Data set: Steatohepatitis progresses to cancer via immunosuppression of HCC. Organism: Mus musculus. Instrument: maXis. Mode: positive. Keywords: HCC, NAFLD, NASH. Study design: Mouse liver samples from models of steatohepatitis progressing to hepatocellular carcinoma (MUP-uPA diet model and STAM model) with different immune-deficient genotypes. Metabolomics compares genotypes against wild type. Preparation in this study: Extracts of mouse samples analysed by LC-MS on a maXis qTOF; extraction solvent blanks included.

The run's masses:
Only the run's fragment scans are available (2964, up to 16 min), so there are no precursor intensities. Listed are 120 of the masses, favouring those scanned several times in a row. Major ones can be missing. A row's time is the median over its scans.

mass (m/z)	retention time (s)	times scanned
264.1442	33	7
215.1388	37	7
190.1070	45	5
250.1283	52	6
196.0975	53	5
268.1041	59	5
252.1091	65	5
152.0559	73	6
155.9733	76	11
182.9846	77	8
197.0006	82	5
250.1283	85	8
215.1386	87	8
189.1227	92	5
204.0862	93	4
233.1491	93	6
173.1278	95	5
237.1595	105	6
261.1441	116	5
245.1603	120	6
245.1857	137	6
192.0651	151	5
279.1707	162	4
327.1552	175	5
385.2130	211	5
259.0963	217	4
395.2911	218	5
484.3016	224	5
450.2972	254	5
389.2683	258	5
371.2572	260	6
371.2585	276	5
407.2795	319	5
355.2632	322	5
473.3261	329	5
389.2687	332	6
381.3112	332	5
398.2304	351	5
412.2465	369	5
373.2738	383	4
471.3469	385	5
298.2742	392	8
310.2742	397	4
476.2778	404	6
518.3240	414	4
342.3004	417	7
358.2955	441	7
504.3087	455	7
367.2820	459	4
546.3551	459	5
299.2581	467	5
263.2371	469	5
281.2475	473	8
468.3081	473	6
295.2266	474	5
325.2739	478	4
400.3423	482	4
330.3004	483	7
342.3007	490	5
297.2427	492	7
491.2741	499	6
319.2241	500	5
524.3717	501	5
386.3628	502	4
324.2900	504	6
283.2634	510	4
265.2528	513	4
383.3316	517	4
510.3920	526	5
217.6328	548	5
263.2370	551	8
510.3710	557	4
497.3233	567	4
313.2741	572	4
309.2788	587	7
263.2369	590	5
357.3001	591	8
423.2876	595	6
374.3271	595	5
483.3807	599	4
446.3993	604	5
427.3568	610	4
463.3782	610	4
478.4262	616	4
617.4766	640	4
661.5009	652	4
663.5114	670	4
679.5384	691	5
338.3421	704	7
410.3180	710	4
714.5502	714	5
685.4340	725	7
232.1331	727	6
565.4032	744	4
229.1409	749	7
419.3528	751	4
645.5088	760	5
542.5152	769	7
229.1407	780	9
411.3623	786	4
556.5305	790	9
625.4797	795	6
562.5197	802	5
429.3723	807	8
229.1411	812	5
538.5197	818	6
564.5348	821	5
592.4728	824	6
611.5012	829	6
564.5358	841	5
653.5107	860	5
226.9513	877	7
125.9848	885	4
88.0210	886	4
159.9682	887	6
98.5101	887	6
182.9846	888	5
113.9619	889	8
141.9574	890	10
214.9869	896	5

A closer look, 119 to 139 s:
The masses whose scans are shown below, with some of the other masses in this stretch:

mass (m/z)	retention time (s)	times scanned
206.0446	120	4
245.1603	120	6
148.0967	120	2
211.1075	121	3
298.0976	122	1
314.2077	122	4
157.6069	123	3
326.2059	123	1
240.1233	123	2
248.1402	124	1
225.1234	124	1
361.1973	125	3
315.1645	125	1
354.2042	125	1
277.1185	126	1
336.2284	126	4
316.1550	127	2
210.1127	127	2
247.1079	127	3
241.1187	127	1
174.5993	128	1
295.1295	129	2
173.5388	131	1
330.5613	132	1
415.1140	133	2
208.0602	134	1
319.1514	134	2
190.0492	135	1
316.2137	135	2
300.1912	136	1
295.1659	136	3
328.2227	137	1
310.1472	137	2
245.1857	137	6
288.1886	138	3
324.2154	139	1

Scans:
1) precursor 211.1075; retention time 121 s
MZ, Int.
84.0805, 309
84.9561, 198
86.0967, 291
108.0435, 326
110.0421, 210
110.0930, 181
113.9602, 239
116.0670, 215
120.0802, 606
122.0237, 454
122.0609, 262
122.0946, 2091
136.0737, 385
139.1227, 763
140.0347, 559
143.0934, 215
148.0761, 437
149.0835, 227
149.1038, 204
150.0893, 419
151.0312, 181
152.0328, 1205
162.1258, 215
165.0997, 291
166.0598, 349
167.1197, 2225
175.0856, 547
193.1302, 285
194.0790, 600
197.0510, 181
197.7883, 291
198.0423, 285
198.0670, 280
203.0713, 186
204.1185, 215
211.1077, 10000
The ion is C10H15N2O3+. A better scan would help confirm this.

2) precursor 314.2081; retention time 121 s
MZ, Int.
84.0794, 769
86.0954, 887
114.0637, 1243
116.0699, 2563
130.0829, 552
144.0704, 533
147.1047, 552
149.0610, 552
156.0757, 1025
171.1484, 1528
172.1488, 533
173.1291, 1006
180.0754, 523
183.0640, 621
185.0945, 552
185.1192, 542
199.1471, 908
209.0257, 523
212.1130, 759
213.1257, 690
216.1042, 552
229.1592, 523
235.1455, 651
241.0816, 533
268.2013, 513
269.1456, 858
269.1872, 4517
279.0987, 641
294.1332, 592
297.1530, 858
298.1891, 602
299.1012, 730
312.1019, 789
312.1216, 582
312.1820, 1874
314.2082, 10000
Best ion formula, uncertain: C15H28N3O4+. A better scan would help confirm this.

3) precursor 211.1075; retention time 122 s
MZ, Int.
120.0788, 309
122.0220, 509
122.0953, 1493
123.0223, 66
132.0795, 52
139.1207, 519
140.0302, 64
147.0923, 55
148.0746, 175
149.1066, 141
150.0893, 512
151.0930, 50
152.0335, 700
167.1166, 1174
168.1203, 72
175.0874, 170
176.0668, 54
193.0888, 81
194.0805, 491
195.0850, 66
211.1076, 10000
The ion is C10H15N2O3+. A better scan would help confirm this. (p = 0.91).
Peaks:
122.0953: C8H12N+ (C2H3NO3 lost)
148.0746: C9H10NO+ (CH5NO2 lost)
149.1066: C9H13N2+ (CH2O3 lost)
152.0335: C7H6NO3+ (C3H9N lost)
167.1166: C9H15N2O+ (CO2 lost)
194.0805: C10H12NO3+ (NH3 lost)
211.1076: C10H15N2O3+ precursor

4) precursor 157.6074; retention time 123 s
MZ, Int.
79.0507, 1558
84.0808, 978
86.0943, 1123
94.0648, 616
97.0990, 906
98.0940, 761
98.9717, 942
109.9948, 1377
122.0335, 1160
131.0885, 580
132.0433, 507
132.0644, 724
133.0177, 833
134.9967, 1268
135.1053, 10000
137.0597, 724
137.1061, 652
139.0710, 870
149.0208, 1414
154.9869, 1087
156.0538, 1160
No annotation.

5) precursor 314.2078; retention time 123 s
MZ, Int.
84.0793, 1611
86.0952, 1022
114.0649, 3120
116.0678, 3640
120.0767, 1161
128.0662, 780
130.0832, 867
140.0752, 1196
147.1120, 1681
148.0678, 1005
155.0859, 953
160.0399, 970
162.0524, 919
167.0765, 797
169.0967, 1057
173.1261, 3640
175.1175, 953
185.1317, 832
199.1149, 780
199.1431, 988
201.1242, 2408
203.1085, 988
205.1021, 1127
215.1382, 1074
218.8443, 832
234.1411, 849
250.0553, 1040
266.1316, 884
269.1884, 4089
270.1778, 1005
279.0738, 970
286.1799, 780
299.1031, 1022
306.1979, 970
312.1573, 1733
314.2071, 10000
Best ion formula, uncertain: C15H28N3O4+. A better scan would help confirm this.

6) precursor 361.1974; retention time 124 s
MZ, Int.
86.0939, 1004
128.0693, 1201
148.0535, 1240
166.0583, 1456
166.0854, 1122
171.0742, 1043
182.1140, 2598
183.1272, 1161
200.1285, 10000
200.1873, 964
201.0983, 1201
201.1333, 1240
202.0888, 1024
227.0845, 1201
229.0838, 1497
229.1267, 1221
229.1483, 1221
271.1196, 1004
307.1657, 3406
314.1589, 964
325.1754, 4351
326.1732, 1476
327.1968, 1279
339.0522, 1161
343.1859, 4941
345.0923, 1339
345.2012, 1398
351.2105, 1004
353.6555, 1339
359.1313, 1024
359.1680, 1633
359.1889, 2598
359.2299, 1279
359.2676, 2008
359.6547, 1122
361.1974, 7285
Best ion formula, uncertain: C16H29N2O7+. A better scan would help confirm this.

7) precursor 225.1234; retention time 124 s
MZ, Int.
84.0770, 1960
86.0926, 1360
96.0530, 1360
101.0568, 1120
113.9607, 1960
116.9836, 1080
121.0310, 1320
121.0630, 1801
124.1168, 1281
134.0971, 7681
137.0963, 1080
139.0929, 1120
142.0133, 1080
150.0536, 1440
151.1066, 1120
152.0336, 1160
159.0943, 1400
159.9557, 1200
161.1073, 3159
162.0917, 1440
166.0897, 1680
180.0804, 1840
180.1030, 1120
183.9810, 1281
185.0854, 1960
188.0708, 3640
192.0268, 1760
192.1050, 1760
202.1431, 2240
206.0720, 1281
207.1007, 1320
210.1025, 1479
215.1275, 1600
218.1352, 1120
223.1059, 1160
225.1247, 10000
Precursor loses CH2O2 + H2O to 161.1073. Fragments with one fitting formula: 161.1073 C10H13N2+, 137.0963 C9H13O+.

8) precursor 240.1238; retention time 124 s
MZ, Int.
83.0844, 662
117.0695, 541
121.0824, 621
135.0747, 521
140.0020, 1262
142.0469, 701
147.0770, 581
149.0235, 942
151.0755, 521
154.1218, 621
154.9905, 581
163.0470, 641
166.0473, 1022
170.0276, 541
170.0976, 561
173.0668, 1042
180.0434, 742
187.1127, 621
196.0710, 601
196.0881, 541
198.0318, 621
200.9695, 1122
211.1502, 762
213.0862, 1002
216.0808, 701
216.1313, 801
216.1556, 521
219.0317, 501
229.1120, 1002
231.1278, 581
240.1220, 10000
Best ion formula, uncertain: C12H18NO4+. A better scan would help confirm this.

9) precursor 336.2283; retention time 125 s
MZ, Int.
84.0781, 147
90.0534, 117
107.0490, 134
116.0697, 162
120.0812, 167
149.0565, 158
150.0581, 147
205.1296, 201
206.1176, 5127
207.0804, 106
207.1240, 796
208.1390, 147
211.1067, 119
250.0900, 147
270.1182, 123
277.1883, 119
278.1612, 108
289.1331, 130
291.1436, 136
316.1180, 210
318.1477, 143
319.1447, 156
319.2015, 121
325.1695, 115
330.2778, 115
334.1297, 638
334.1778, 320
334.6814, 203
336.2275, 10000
Formula candidates: C18H30N3O3+ 0.78. Top candidate: [M+H]+ of C18H29N3O3.

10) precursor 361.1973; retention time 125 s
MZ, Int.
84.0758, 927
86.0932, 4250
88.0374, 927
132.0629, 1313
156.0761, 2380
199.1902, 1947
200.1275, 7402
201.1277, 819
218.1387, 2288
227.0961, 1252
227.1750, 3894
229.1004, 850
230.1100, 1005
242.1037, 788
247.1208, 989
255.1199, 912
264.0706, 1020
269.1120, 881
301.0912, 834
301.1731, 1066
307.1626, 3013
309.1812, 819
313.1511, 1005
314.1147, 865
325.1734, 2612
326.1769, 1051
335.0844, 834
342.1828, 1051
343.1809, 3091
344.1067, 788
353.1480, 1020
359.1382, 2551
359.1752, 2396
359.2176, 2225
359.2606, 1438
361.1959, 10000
Best ion formula, uncertain: C16H29N2O7+. A better scan would help confirm this.

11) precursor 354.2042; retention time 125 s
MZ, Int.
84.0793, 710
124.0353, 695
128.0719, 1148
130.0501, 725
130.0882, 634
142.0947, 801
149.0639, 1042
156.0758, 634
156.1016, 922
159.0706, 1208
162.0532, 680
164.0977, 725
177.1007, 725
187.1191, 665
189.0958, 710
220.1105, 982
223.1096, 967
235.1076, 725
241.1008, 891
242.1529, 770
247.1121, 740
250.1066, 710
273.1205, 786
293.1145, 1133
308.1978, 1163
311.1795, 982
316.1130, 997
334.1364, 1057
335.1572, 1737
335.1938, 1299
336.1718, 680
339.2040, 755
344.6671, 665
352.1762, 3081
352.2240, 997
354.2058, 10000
Precursor loses CH2O2 to 308.1978. Fragments with one fitting formula: 156.1016 C8H14NO2+, 130.0501 C5H8NO3+.

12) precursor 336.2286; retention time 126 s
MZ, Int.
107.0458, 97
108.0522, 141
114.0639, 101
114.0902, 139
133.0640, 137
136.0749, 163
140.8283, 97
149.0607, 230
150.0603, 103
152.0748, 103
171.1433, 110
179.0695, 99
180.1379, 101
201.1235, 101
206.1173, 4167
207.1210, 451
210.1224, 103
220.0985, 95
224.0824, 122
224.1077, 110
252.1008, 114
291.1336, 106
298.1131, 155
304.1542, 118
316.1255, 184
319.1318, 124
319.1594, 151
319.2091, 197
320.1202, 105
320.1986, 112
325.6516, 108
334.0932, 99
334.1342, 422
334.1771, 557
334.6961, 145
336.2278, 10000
Formula candidates: C18H30N3O3+ 0.10.

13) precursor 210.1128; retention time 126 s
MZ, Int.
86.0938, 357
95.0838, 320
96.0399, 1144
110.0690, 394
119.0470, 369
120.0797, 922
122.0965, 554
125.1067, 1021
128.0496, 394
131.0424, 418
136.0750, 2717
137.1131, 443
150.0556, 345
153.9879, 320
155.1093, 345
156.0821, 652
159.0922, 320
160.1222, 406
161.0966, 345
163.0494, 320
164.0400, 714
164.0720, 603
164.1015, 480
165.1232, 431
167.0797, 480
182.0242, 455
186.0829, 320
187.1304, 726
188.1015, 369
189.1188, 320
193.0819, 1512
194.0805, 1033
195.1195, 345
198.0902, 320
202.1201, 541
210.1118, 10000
C11H16NO3+; most likely C11H15NO3 as [M+H]+. No structure assigned.

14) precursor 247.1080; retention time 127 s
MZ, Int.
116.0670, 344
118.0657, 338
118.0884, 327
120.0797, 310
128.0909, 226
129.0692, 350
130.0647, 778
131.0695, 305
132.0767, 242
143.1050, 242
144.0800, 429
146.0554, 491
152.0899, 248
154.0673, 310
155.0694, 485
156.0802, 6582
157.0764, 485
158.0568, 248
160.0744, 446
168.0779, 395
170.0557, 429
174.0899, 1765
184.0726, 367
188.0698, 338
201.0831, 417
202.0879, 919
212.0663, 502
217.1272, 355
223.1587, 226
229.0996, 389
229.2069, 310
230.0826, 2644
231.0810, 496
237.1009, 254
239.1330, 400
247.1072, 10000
The ion is C13H15N2O3+. A better scan would help confirm this. (p = 0.97).
Peaks:
118.0657: C8H8N+
120.0797: C8H10N+
129.0692: C10H9+
130.0647: C9H8N+
144.0800: C10H10N+
155.0694: C8H11O3+ (C5H4N2 lost)
156.0802: C11H10N+ (C2H5NO3 lost)
157.0764: C10H9N2+ (C3H6O3 lost)
160.0744: C10H10NO+ (C3H5NO2 lost)
174.0899: C11H12NO+ (C2H3NO2 lost)
188.0698: C11H10NO2+ (C2H5NO lost)
247.1072: C13H15N2O3+ precursor

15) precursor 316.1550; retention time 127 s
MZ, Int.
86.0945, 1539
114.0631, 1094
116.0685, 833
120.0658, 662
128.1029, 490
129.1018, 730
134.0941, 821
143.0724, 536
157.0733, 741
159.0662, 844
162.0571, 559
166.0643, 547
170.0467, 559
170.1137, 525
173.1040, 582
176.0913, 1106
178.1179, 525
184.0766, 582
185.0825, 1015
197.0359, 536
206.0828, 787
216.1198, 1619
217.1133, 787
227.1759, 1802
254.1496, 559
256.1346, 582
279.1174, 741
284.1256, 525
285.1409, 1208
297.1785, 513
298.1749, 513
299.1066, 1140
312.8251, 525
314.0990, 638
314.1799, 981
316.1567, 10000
Fragments with one fitting formula: 129.1018 C6H13N2O+, 120.0658 C4H10NO3+.

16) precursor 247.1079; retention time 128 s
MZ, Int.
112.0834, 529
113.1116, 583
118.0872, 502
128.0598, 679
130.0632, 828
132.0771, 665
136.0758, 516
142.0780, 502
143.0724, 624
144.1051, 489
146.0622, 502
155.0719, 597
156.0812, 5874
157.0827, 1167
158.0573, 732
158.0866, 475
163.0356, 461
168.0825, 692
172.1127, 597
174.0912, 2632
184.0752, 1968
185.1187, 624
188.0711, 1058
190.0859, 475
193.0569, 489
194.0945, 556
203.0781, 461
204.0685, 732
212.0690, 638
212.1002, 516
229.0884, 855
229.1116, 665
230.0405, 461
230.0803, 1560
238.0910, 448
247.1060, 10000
Precursor loses NH3 to 230.0803. Fragments with one fitting formula: 136.0758 C8H10NO+.

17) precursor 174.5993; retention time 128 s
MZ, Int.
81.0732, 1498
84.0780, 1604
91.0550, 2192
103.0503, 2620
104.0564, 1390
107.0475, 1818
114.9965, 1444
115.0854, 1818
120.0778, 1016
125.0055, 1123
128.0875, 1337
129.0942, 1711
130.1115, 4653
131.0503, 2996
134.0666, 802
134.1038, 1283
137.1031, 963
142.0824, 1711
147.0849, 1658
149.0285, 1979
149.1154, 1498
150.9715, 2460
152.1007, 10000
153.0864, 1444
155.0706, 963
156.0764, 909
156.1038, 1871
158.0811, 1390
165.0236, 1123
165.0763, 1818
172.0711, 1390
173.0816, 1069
No annotation.

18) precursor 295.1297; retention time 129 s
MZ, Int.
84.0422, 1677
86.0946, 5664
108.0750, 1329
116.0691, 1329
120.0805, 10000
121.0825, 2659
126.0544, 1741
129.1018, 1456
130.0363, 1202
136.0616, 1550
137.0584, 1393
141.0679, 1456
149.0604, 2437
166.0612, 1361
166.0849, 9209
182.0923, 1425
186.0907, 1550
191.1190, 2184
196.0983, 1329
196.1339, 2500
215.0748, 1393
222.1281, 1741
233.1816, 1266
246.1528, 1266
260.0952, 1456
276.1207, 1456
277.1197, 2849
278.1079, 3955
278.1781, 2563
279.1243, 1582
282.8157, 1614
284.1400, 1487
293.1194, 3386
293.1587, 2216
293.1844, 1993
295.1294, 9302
Tentatively Glutamylphenylalanine, NC(CCC(=O)NC(Cc1ccccc1)C(=O)O)C(=O)O (C14H18N2O5, [M+H]+).

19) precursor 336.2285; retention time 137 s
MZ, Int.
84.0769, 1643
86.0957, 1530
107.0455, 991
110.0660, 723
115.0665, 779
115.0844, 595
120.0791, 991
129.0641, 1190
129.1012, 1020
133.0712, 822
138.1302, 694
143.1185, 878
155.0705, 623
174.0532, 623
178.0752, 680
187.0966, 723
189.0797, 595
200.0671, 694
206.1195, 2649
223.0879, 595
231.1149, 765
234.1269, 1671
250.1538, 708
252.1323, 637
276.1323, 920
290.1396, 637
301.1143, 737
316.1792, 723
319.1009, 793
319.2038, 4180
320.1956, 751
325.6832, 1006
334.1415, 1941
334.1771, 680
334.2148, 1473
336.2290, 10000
Fragments with one fitting formula: 155.0705 C8H11O3+, 86.0957 C5H12N+. Commonly read as 86.0957 (leucine or isoleucine immonium), though other structures fit.

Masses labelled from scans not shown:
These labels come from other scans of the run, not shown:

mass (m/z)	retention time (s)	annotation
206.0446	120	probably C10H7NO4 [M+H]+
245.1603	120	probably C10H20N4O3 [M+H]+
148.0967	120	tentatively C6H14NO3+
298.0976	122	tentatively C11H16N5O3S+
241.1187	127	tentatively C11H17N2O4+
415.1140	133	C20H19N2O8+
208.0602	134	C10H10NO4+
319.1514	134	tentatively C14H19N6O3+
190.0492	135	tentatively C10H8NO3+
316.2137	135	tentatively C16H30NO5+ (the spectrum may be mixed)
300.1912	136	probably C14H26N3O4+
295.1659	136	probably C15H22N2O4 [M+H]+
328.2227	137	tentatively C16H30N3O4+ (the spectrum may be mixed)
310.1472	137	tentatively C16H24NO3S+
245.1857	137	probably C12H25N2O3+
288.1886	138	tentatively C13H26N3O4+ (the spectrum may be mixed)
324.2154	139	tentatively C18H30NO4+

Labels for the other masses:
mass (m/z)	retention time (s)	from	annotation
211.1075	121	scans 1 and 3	probably C10H15N2O3+
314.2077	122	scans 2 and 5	tentatively C15H28N3O4+
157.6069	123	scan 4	no label
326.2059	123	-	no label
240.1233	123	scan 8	tentatively C12H18NO4+
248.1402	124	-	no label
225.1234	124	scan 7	no label
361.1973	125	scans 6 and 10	tentatively C16H29N2O7+
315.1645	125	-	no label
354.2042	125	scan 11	no label
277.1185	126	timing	probably [M+H-H2O]+ of the molecule that gives 295.1295 (tentatively Glutamylphenylalanine)
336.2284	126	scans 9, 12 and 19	no label
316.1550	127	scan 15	no label
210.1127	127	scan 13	probably C11H15NO3 [M+H]+
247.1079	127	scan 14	probably C13H15N2O3+
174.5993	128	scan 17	no label
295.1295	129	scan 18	tentatively Glutamylphenylalanine, C14H18N2O5 [M+H]+
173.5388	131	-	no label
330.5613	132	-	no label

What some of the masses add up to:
- At 129 s, 2 masses probably come from one molecule, tentatively Glutamylphenylalanine (C14H18N2O5): 295.1295 [M+H]+ and 277.1185 [M+H-H2O]+.